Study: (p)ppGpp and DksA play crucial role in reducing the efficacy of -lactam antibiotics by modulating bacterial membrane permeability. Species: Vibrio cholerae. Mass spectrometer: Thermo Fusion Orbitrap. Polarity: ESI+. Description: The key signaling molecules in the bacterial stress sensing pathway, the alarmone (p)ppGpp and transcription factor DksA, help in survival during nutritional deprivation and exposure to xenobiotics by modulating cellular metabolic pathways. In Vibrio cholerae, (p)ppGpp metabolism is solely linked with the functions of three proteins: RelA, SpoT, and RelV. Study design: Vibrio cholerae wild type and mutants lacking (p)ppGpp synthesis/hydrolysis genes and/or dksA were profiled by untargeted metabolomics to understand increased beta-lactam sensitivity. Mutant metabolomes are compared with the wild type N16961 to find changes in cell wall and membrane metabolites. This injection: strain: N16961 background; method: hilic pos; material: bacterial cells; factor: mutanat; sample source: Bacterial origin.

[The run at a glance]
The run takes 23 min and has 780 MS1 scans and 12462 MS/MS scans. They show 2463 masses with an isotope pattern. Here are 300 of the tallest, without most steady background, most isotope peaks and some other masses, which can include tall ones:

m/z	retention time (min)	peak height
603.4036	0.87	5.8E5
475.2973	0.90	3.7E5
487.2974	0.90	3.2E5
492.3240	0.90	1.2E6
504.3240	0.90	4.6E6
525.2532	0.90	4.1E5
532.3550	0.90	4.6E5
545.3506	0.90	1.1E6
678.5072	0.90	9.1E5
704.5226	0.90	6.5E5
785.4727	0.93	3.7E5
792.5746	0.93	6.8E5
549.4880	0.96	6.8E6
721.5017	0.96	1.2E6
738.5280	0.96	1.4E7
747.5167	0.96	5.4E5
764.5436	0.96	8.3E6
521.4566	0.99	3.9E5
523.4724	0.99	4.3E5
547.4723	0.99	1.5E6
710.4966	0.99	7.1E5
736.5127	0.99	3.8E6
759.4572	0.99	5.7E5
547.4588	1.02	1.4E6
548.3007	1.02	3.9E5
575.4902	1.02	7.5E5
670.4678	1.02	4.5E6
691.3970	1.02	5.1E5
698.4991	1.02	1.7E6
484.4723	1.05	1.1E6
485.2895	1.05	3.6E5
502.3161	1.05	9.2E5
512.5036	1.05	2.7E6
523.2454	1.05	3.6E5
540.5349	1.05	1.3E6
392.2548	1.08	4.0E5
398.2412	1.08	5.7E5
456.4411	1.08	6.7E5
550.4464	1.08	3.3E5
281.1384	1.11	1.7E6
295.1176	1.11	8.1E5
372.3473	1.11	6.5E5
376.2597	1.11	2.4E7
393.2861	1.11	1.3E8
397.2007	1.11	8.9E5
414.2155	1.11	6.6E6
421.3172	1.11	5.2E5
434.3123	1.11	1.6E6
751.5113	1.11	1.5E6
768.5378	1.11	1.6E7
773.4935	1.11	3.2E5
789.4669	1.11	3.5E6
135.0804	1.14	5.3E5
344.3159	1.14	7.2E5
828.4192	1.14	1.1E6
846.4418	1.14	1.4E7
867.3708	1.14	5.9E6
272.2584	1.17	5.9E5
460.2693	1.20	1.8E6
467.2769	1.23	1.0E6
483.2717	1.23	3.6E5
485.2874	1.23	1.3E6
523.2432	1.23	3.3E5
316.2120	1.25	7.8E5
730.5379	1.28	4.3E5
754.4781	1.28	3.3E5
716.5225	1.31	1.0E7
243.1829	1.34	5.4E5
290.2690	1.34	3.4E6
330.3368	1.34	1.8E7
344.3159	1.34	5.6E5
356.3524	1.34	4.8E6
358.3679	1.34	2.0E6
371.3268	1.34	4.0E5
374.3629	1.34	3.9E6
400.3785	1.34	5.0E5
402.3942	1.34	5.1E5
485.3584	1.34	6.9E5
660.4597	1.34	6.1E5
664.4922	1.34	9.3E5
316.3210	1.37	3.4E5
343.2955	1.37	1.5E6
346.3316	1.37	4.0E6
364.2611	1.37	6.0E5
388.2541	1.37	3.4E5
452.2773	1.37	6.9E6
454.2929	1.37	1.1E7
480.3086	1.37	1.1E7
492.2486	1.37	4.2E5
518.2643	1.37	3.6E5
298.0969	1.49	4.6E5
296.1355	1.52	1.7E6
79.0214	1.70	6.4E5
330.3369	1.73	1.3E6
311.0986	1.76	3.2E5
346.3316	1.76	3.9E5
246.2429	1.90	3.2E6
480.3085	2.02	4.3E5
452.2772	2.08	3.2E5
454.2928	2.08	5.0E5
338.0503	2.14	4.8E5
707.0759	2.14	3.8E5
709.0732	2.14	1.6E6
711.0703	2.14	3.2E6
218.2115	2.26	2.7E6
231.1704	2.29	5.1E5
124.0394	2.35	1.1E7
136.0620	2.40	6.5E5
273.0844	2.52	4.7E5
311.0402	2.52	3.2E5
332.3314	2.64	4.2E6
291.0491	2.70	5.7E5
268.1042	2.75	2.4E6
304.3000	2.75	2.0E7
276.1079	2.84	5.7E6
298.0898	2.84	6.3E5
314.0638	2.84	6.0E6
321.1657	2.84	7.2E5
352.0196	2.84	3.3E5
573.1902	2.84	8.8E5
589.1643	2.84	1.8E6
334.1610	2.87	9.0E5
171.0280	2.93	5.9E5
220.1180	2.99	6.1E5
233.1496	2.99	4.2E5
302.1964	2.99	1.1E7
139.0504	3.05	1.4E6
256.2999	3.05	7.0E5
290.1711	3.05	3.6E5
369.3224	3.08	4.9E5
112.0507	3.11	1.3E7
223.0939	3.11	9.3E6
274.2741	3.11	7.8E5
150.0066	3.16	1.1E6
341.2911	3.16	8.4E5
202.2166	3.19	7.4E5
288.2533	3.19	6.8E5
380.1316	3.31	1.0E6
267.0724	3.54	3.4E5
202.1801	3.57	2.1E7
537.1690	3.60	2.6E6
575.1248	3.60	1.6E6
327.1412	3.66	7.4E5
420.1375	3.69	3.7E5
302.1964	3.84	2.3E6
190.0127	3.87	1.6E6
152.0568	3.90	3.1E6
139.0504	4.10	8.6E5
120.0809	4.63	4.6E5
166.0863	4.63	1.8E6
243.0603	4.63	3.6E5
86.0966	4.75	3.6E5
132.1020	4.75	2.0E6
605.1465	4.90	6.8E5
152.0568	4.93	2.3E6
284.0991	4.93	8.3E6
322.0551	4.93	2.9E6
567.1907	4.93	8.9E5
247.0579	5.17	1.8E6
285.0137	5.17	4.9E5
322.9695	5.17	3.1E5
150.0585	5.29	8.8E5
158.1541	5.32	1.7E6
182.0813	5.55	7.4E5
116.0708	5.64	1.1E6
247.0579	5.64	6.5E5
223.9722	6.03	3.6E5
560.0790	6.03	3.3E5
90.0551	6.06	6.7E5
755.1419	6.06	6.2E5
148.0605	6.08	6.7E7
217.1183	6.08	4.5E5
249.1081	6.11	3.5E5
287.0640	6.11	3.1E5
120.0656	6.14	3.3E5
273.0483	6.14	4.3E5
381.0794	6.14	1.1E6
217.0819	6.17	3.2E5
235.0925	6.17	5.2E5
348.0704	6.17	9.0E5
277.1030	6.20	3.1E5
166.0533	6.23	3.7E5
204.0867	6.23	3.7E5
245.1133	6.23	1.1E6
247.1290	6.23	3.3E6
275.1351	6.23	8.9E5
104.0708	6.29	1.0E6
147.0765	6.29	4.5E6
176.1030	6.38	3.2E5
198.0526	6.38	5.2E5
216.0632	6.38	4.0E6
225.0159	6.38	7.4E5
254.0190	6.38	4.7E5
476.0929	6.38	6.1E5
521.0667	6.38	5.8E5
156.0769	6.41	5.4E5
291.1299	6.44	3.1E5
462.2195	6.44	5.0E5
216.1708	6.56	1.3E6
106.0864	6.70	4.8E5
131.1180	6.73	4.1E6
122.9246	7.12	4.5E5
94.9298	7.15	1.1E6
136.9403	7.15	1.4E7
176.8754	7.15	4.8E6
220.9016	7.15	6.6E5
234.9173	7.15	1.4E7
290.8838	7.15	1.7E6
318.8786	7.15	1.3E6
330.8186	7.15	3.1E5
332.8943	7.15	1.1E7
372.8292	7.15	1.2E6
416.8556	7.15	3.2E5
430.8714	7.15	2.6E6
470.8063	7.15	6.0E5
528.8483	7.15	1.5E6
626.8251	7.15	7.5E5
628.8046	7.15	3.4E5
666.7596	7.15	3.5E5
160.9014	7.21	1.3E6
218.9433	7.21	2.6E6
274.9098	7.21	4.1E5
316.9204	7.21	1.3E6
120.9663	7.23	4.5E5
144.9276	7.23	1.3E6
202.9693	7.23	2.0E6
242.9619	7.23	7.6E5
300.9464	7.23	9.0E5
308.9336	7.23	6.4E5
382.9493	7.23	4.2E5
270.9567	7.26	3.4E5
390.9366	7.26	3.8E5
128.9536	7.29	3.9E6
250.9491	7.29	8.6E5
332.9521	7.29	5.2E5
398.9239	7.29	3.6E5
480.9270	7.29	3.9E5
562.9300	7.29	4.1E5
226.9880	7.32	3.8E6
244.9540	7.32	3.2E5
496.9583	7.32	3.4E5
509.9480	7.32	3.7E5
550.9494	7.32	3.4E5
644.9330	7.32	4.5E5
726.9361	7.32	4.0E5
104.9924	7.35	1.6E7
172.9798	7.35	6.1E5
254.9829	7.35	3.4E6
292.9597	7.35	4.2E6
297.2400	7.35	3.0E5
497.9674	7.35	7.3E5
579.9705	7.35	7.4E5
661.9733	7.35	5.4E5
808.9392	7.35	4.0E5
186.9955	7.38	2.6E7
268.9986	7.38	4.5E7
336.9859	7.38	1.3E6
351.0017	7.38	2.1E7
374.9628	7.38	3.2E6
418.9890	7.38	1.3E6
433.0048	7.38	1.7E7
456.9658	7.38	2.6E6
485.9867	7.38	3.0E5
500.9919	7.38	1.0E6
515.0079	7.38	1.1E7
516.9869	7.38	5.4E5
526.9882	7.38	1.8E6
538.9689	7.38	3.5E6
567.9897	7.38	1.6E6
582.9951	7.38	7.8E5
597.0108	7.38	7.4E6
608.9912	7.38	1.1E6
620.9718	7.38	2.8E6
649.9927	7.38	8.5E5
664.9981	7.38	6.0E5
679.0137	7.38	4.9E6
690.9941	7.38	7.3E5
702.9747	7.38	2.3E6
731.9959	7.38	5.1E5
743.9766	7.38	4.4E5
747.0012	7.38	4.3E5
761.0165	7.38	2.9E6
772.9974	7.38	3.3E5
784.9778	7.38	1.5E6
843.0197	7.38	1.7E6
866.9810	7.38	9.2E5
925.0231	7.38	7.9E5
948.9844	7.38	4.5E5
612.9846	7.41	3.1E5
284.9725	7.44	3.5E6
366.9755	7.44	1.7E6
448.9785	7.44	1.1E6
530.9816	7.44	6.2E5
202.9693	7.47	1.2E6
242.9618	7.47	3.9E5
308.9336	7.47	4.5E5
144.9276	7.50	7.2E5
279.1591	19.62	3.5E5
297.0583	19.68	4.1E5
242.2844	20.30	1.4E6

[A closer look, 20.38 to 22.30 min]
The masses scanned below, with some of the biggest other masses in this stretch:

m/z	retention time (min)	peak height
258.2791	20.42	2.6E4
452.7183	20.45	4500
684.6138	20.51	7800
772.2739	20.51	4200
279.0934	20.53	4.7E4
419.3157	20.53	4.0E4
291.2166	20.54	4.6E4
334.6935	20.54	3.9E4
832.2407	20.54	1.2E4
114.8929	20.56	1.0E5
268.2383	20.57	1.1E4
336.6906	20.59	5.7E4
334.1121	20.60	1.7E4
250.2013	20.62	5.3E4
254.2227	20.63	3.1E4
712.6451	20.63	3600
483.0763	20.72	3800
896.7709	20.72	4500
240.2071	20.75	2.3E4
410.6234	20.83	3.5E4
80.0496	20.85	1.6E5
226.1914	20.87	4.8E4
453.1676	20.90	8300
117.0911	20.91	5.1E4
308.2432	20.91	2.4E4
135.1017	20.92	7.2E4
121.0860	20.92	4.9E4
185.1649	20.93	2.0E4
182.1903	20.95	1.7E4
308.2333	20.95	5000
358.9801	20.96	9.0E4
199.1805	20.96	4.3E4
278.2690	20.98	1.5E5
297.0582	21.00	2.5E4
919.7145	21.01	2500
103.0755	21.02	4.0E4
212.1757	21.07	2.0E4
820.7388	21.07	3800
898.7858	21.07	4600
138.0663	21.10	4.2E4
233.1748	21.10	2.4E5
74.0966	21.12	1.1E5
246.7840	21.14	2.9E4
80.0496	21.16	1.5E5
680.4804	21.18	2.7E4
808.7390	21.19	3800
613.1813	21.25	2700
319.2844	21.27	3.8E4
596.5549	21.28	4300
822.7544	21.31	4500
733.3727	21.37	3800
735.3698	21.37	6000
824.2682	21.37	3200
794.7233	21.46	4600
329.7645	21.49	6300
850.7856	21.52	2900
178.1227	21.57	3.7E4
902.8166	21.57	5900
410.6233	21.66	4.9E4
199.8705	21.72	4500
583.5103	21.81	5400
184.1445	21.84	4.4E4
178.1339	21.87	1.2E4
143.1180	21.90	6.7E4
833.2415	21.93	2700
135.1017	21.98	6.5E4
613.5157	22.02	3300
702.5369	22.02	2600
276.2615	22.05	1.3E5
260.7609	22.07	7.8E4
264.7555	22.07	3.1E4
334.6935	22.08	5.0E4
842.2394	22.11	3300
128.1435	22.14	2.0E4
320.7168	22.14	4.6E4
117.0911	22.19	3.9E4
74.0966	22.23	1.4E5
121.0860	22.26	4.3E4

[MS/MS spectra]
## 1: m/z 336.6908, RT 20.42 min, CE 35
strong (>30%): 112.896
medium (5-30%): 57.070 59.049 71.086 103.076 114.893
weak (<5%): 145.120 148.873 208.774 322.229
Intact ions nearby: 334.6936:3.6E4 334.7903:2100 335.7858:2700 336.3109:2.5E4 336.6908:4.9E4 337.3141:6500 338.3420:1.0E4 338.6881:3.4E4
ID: Likely inorganic or metal-containing ion.

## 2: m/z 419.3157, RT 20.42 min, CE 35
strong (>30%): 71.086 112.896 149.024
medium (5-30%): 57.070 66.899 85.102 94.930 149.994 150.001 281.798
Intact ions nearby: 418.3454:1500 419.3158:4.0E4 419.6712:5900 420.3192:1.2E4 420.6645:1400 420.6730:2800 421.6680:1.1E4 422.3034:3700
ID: Ion formula C26H43O4+; adduct and structure open. This scan alone may not settle the call. Much of the strong signal is not assigned to this ion.

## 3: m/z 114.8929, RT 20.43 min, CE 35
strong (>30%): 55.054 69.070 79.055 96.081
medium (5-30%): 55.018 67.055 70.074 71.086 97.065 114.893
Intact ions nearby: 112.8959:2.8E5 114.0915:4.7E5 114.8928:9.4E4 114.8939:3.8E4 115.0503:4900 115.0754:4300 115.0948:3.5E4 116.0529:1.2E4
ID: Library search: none. Formula: undetermined.

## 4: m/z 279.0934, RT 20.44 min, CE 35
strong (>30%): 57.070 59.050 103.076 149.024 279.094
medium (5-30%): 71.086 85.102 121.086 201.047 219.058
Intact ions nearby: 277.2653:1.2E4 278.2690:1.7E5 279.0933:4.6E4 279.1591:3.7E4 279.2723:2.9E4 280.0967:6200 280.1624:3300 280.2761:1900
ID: Tentative composition C18H16OP+. The spectrum may be mixed.

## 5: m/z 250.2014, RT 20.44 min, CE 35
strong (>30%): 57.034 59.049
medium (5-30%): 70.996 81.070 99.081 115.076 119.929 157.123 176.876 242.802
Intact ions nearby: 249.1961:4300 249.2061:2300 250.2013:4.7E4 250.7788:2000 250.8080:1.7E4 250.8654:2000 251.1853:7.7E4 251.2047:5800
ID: Tentative composition C12H28NO4+.
Chance of each structure for C12H24O4 [M+NH4]+: C=CCOCC(C)OCC(C)OCC(C)O (31%); 2-[2-(2-prop-2-enoxypropoxy)propoxy]propan-1-ol, C=CCOC(C)COC(C)COC(C)CO (5%); not listed (64%)
Peak formulas, by exact mass: 157.123 = C9H17O2+; 115.076 = C6H11O2+; 99.081 = C6H11O+; 81.070 = C6H9+; 59.049 = C3H7O+; 57.034 = C3H5O+

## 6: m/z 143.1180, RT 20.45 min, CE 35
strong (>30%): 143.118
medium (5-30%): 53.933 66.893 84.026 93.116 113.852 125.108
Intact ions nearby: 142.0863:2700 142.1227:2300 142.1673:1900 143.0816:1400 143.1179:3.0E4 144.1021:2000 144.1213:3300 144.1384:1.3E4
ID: Tentative composition C7H15N2O+.

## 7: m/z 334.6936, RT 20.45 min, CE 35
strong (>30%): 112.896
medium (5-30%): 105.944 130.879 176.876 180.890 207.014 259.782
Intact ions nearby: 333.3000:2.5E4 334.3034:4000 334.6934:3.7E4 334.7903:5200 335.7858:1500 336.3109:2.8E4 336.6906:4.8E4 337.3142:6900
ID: Likely inorganic or metal-containing ion.

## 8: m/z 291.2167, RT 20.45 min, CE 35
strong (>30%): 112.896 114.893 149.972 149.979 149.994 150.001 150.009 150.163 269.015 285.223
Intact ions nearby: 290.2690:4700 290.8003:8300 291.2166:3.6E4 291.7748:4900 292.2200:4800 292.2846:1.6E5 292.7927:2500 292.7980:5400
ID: Tentative composition C15H31O5+. This scan alone may not settle the call. Much of the strong signal is not assigned to this ion.

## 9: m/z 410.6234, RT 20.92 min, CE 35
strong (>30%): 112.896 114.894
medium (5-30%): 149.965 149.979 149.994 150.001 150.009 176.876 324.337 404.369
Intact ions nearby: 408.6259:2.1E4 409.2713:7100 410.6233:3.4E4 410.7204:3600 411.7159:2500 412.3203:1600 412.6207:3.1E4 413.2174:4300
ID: Likely inorganic or metal-containing ion. This scan alone may not settle the call.

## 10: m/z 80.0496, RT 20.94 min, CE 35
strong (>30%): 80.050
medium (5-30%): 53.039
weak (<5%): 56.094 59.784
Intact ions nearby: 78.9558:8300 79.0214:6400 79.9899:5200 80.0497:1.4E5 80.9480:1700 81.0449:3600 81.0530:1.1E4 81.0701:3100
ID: Ion formula C5H6N+; adduct and structure open. This scan alone may not settle the call.
Peak formulas, by exact mass: 80.050 = precursor; 53.039 = C4H5+ (loss of HCN)

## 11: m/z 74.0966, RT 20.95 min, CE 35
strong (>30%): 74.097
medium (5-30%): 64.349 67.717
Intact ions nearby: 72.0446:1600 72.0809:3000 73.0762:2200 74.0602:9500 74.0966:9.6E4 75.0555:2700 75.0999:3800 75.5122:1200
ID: Tentative composition C4H12N+. This scan alone may not settle the call.

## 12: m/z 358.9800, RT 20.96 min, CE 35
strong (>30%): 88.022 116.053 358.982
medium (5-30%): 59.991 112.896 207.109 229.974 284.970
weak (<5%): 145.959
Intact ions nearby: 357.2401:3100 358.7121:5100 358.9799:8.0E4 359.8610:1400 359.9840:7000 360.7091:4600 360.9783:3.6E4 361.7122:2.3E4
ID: Probably not a sample metabolite as such: aluminium adduct ion, AlC15H8O7S+.

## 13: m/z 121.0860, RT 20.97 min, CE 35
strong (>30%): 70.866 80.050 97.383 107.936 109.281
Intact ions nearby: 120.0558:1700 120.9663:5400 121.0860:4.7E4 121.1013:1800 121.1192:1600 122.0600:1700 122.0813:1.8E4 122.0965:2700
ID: Ion formula C5H13O3+; adduct and structure open. This scan alone may not settle the call. Much of the strong signal is not assigned to this ion.

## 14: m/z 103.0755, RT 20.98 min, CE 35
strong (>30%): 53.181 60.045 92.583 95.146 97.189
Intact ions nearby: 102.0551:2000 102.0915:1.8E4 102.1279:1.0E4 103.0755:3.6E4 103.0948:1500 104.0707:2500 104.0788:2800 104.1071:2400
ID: Ion formula C5H11O2+; adduct and structure open. This scan alone may not settle the call. Much of the strong signal is not assigned to this ion.

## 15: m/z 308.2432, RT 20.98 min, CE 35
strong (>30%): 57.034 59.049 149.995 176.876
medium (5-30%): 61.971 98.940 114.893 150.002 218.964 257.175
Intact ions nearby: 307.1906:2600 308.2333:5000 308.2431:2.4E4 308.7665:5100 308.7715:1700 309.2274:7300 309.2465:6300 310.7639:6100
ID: Tentative composition C15H34NO5+. Another ion of the same compound would help confirm this. Much of the strong signal is not assigned to this ion.

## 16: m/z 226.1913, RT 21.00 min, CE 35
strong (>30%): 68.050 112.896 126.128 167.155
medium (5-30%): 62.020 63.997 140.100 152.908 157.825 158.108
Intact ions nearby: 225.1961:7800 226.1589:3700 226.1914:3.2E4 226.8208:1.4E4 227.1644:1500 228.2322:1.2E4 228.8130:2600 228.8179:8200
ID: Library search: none. Formula: undetermined.

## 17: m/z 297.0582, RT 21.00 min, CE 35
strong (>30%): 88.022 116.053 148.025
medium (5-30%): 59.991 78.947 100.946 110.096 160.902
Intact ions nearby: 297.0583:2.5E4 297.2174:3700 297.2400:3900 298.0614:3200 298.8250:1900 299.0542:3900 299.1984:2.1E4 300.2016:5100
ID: Tentative composition C9H17N2O5S2+.
Peak formulas, by exact mass: 116.053 = C5H10NS+; 110.096 = C7H12N+; 88.022 = C3H6NS+; 59.991 = CH2NS+

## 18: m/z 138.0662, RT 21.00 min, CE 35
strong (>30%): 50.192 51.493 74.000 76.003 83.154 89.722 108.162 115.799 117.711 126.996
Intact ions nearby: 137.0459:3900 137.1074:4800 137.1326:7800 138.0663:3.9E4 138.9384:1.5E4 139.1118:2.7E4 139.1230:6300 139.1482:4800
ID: Tentative composition C6H8N3O+. Much of the strong signal is not assigned to this ion.

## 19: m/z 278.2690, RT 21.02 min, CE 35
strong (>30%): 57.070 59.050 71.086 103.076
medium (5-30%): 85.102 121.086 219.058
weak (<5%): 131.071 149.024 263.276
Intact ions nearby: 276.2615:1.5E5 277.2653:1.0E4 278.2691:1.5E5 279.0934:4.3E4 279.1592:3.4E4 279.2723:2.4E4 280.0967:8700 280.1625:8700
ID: Tentatively 1-[2-(2-methoxyethoxy)ethoxy]decane, CCCCCCCCCCOCCOCCOC or a related isomer (C15H32O3, [M+NH4]+).
Peak formulas, by exact mass: 121.086 = C5H13O3+; 103.076 = C5H11O2+; 85.102 = C6H13+; 71.086 = C5H11+; 59.050 = C3H7O+; 57.070 = C4H9+

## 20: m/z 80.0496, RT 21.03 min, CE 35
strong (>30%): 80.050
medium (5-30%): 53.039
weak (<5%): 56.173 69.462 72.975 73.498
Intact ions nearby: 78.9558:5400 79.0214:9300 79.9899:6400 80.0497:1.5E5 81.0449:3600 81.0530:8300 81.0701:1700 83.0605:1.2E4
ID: Ion formula C5H6N+; adduct and structure open. This scan alone may not settle the call.
Peak formulas, by exact mass: 80.050 = precursor; 53.039 = C4H5+ (loss of HCN)

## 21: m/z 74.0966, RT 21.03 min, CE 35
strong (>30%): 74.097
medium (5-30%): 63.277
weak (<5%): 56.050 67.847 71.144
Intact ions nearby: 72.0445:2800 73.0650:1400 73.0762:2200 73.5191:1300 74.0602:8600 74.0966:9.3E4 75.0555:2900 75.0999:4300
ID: Tentative composition C4H12N+. This scan alone may not settle the call.

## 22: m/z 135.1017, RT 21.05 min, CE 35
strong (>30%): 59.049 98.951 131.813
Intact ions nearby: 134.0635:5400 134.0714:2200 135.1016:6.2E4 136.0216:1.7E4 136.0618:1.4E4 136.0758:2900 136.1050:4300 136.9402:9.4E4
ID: Ion formula C6H15O3+; adduct and structure open. This scan alone may not settle the call. Much of the strong signal is not assigned to this ion.

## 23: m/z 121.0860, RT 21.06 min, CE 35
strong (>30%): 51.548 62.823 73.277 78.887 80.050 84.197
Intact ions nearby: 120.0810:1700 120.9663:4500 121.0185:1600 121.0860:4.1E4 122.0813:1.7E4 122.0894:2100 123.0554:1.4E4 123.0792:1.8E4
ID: Ion formula C5H13O3+; adduct and structure open. This scan alone may not settle the call. Much of the strong signal is not assigned to this ion.

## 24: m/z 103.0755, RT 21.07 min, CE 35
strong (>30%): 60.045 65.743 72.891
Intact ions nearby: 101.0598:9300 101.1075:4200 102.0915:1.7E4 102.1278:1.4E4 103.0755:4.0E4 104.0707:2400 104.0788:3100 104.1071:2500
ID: Ion formula C5H11O2+; adduct and structure open. This scan alone may not settle the call. Much of the strong signal is not assigned to this ion.

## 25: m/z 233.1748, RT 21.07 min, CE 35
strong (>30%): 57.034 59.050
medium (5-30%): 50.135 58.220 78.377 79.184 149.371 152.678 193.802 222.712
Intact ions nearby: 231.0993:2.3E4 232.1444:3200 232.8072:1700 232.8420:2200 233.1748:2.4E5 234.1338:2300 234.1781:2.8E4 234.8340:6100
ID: Ion formula C12H25O4+; adduct and structure open. Much of the strong signal is not assigned to this ion.

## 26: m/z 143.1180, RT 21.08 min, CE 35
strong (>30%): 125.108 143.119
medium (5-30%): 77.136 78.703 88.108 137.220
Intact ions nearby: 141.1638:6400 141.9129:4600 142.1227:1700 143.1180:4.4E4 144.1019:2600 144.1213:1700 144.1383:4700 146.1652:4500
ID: Ion formula C7H15N2O+; adduct and structure open. This scan alone may not settle the call.

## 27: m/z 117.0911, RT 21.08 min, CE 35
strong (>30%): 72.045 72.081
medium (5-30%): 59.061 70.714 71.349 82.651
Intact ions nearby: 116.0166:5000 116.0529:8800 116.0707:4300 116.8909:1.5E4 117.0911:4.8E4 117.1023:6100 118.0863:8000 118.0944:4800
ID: C6H13O2+; most likely C6H12O2 as [M+H]+. No structure assigned. Much of the strong signal is not assigned to this ion.

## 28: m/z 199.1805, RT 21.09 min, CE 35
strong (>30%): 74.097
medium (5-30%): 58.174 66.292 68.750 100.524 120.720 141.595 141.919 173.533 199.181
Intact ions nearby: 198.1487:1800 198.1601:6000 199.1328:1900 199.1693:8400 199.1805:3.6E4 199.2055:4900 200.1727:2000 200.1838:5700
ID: Ion formula C11H23N2O+; adduct and structure open. This scan alone may not settle the call. Much of the strong signal is not assigned to this ion.

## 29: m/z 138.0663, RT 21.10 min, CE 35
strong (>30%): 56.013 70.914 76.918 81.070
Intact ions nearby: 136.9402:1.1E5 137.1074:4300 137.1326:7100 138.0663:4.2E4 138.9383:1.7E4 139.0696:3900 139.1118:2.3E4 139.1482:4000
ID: Ion formula C6H8N3O+; adduct and structure open. Much of the strong signal is not assigned to this ion.

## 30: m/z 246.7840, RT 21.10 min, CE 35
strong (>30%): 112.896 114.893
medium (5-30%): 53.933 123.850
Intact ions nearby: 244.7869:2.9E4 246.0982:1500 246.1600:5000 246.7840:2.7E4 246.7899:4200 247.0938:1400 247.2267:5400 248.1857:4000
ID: Likely inorganic or metal-containing ion. This scan alone may not settle the call.

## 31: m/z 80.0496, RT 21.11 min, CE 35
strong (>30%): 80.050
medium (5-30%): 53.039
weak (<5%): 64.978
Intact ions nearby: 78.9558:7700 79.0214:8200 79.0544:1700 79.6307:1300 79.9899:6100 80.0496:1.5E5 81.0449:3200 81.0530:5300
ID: Ion formula C5H6N+; adduct and structure open. This scan alone may not settle the call.
Peak formulas, by exact mass: 80.050 = precursor; 53.039 = C4H5+ (loss of HCN)

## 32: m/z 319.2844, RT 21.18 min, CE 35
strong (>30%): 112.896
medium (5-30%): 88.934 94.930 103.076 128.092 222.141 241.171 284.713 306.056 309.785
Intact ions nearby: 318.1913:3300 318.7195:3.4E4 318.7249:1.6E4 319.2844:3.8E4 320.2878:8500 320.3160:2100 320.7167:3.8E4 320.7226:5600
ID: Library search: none. Formula: undetermined. The spectrum may be mixed.

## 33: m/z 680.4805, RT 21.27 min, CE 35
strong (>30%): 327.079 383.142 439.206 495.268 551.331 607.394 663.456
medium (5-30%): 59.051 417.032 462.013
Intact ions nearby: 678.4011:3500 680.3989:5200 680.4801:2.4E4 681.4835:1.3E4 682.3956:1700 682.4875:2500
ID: Tentatively Tris(2,4-di-tert-butylphenyl)phosphate, CC(C)(C)c1ccc(OP(=O)(Oc2ccc(C(C)(C)C)cc2C(C)(C)C)Oc2ccc(C(C)(C)C)cc2C(C)(C)C)c(C(C)(C)C)c1 (C42H63O4P, [M+NH4]+).
Chance of each structure for C42H63O4P [M+NH4]+: Tris(2,4-di-tert-butylphenyl)phosphate, CC(C)(C)c1ccc(OP(=O)(Oc2ccc(C(C)(C)C)cc2C(C)(C)C)Oc2ccc(C(C)(C)C)cc2C(C)(C)C)c(C(C)(C)C)c1 (50%); not listed (50%)
Peak formulas, by exact mass: 663.456 = C42H64O4P+ (loss of NH3); 607.394 = C38H56O4P+ (loss of C4H11N); 551.331 = C34H48O4P+; 495.268 = C30H40O4P+; 439.206 = C26H32O4P+; 383.142 = C22H24O4P+; 327.079 = C18H16O4P+

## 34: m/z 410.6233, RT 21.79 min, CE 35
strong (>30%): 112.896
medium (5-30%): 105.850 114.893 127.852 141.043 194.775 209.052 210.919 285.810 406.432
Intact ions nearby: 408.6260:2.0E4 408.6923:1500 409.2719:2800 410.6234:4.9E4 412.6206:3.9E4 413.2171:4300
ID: Likely inorganic or metal-containing ion.

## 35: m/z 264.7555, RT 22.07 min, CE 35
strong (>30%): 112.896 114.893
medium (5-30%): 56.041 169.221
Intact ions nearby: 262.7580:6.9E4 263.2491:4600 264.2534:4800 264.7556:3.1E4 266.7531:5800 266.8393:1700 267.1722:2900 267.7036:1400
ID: Likely inorganic or metal-containing ion.

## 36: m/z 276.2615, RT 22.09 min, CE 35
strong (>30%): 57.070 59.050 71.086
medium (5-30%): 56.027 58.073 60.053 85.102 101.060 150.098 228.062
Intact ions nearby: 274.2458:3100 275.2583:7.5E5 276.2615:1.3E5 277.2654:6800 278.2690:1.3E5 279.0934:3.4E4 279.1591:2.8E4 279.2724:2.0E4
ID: C16H35O3+; most likely C16H34O3 as [M+H]+. No structure assigned. What was isolated is the M+1 isotope of that ion.

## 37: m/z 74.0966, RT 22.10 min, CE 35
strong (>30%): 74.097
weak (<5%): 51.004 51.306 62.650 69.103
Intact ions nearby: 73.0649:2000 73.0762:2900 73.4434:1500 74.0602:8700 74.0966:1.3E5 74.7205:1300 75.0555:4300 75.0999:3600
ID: Ion formula C4H12N+; adduct and structure open. This scan alone may not settle the call.

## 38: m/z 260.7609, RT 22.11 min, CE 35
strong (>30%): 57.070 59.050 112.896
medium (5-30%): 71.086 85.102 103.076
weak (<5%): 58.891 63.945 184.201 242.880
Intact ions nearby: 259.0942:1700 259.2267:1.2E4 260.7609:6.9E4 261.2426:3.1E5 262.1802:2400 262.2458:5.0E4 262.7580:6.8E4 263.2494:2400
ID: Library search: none. Formula: undetermined. The spectrum may be mixed.

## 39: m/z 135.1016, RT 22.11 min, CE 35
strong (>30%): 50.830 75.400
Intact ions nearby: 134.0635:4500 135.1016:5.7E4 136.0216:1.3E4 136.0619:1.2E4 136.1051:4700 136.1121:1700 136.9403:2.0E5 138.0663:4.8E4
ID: Ion formula C6H15O3+; adduct and structure open. This scan alone may not settle the call. Much of the strong signal is not assigned to this ion.

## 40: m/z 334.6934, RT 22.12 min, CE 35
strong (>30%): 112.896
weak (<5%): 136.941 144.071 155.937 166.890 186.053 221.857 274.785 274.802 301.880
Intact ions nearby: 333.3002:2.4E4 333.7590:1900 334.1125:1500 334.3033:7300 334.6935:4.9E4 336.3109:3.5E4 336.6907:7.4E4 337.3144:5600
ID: Likely inorganic or metal-containing ion.

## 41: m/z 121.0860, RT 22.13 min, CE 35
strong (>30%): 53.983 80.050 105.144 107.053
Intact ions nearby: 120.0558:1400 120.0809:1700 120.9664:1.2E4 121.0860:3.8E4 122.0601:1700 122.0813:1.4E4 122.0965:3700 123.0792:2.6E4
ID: Tentative composition C5H13O3+. Much of the strong signal is not assigned to this ion.

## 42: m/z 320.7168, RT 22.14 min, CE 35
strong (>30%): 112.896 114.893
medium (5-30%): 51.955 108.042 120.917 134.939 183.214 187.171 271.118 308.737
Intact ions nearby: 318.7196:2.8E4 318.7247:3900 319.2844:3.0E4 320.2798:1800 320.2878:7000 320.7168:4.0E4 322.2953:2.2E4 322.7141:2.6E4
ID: Likely inorganic or metal-containing ion. This scan alone may not settle the call.

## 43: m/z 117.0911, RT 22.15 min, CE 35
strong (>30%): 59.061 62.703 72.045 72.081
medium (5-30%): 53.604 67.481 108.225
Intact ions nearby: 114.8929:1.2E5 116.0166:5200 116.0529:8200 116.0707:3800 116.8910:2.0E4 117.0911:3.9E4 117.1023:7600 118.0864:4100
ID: Tentative composition C6H13O2+. Possibly formed in the source. Much of the strong signal is not assigned to this ion.

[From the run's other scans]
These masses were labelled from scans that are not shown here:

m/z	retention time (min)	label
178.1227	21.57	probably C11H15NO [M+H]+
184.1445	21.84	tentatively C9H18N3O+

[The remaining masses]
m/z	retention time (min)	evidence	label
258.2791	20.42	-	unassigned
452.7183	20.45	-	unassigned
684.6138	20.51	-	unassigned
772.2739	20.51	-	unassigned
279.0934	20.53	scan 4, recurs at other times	tentatively C18H16OP+ (the spectrum may be mixed) (perhaps background, or a peak's tail)
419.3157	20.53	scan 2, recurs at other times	probably C26H43O4+ (the spectrum may be mixed) (perhaps background, or a peak's tail)
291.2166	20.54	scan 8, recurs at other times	tentatively C15H31O5+ (the spectrum may be mixed) (perhaps background, or a peak's tail)
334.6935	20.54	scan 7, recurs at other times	probably an inorganic or metal-containing ion (perhaps background, or a peak's tail)
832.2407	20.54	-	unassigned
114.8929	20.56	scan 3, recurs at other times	unassigned (perhaps background, or a peak's tail)
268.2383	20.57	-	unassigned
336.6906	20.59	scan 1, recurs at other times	probably an inorganic or metal-containing ion (perhaps background, or a peak's tail)
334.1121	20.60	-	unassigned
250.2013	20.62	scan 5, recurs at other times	tentatively C12H28NO4+ (perhaps background, or a peak's tail)
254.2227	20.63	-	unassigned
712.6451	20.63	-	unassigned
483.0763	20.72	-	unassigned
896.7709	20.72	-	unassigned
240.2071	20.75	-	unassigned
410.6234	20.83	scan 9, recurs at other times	probably an inorganic or metal-containing ion (perhaps background, or a peak's tail)
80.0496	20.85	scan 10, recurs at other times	probably C5H6N+ (perhaps background, or a peak's tail)
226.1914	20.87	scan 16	unassigned
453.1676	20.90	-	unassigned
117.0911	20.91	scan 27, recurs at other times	probably C6H12O2 [M+H]+ (the spectrum may be mixed) (perhaps background, or a peak's tail)
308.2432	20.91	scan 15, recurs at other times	tentatively C15H34NO5+ (the spectrum may be mixed) (perhaps background, or a peak's tail)
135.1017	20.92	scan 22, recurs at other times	probably C6H15O3+ (the spectrum may be mixed) (perhaps background, or a peak's tail)
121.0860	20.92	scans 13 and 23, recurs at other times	probably C5H13O3+ (the spectrum may be mixed) (perhaps background, or a peak's tail)
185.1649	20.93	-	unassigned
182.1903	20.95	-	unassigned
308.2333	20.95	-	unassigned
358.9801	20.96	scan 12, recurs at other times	probably an aluminium adduct ion (perhaps background, or a peak's tail)
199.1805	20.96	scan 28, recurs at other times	probably C11H23N2O+ (the spectrum may be mixed) (perhaps background, or a peak's tail)
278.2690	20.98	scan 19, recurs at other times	tentatively 1-[2-(2-methoxyethoxy)ethoxy]decane or an isomer, C15H32O3 [M+NH4]+, usually a lab contaminant (perhaps background, or a peak's tail)
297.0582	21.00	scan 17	tentatively C9H17N2O5S2+
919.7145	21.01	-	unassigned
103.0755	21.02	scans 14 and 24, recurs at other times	probably C5H11O2+ (the spectrum may be mixed) (perhaps background, or a peak's tail)
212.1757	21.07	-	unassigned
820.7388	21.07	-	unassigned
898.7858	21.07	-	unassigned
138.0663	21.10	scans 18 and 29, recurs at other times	tentatively C6H8N3O+ (the spectrum may be mixed) (perhaps background, or a peak's tail)
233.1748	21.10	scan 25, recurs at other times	probably C12H25O4+ (the spectrum may be mixed) (perhaps background, or a peak's tail)
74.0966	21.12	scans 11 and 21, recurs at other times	tentatively C4H12N+ (perhaps background, or a peak's tail)
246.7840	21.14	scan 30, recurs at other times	probably an inorganic or metal-containing ion (perhaps background, or a peak's tail)
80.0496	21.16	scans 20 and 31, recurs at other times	probably C5H6N+ (perhaps background, or a peak's tail)
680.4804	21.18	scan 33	tentatively Tris(2,4-di-tert-butylphenyl)phosphate, C42H63O4P [M+NH4]+, usually a lab contaminant
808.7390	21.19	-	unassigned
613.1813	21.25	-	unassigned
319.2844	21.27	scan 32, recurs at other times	unassigned (perhaps background, or a peak's tail)
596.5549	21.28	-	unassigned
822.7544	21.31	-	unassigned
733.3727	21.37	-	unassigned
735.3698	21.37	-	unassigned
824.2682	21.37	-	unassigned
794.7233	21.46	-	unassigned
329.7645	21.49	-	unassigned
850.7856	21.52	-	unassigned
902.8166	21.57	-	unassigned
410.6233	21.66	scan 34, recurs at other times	probably an inorganic or metal-containing ion (perhaps background, or a peak's tail)
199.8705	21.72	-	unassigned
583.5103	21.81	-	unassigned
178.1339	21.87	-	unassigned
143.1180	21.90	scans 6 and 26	tentatively C7H15N2O+
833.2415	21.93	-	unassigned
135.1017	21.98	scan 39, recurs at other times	probably C6H15O3+ (the spectrum may be mixed) (perhaps background, or a peak's tail)
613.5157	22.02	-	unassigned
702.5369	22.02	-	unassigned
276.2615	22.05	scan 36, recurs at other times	perhaps an isotope peak of C16H35O3+ (perhaps background, or a peak's tail)
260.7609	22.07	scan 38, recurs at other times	unassigned (perhaps background, or a peak's tail)
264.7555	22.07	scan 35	probably an inorganic or metal-containing ion
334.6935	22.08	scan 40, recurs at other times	probably an inorganic or metal-containing ion (perhaps background, or a peak's tail)
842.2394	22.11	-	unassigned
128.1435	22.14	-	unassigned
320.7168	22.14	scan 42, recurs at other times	probably an inorganic or metal-containing ion (perhaps background, or a peak's tail)
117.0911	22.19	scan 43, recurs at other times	tentatively C6H13O2+ (the spectrum may be mixed) (perhaps background, or a peak's tail)
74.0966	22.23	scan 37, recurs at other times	probably C4H12N+ (perhaps background, or a peak's tail)
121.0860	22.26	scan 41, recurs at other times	tentatively C5H13O3+ (the spectrum may be mixed) (perhaps background, or a peak's tail)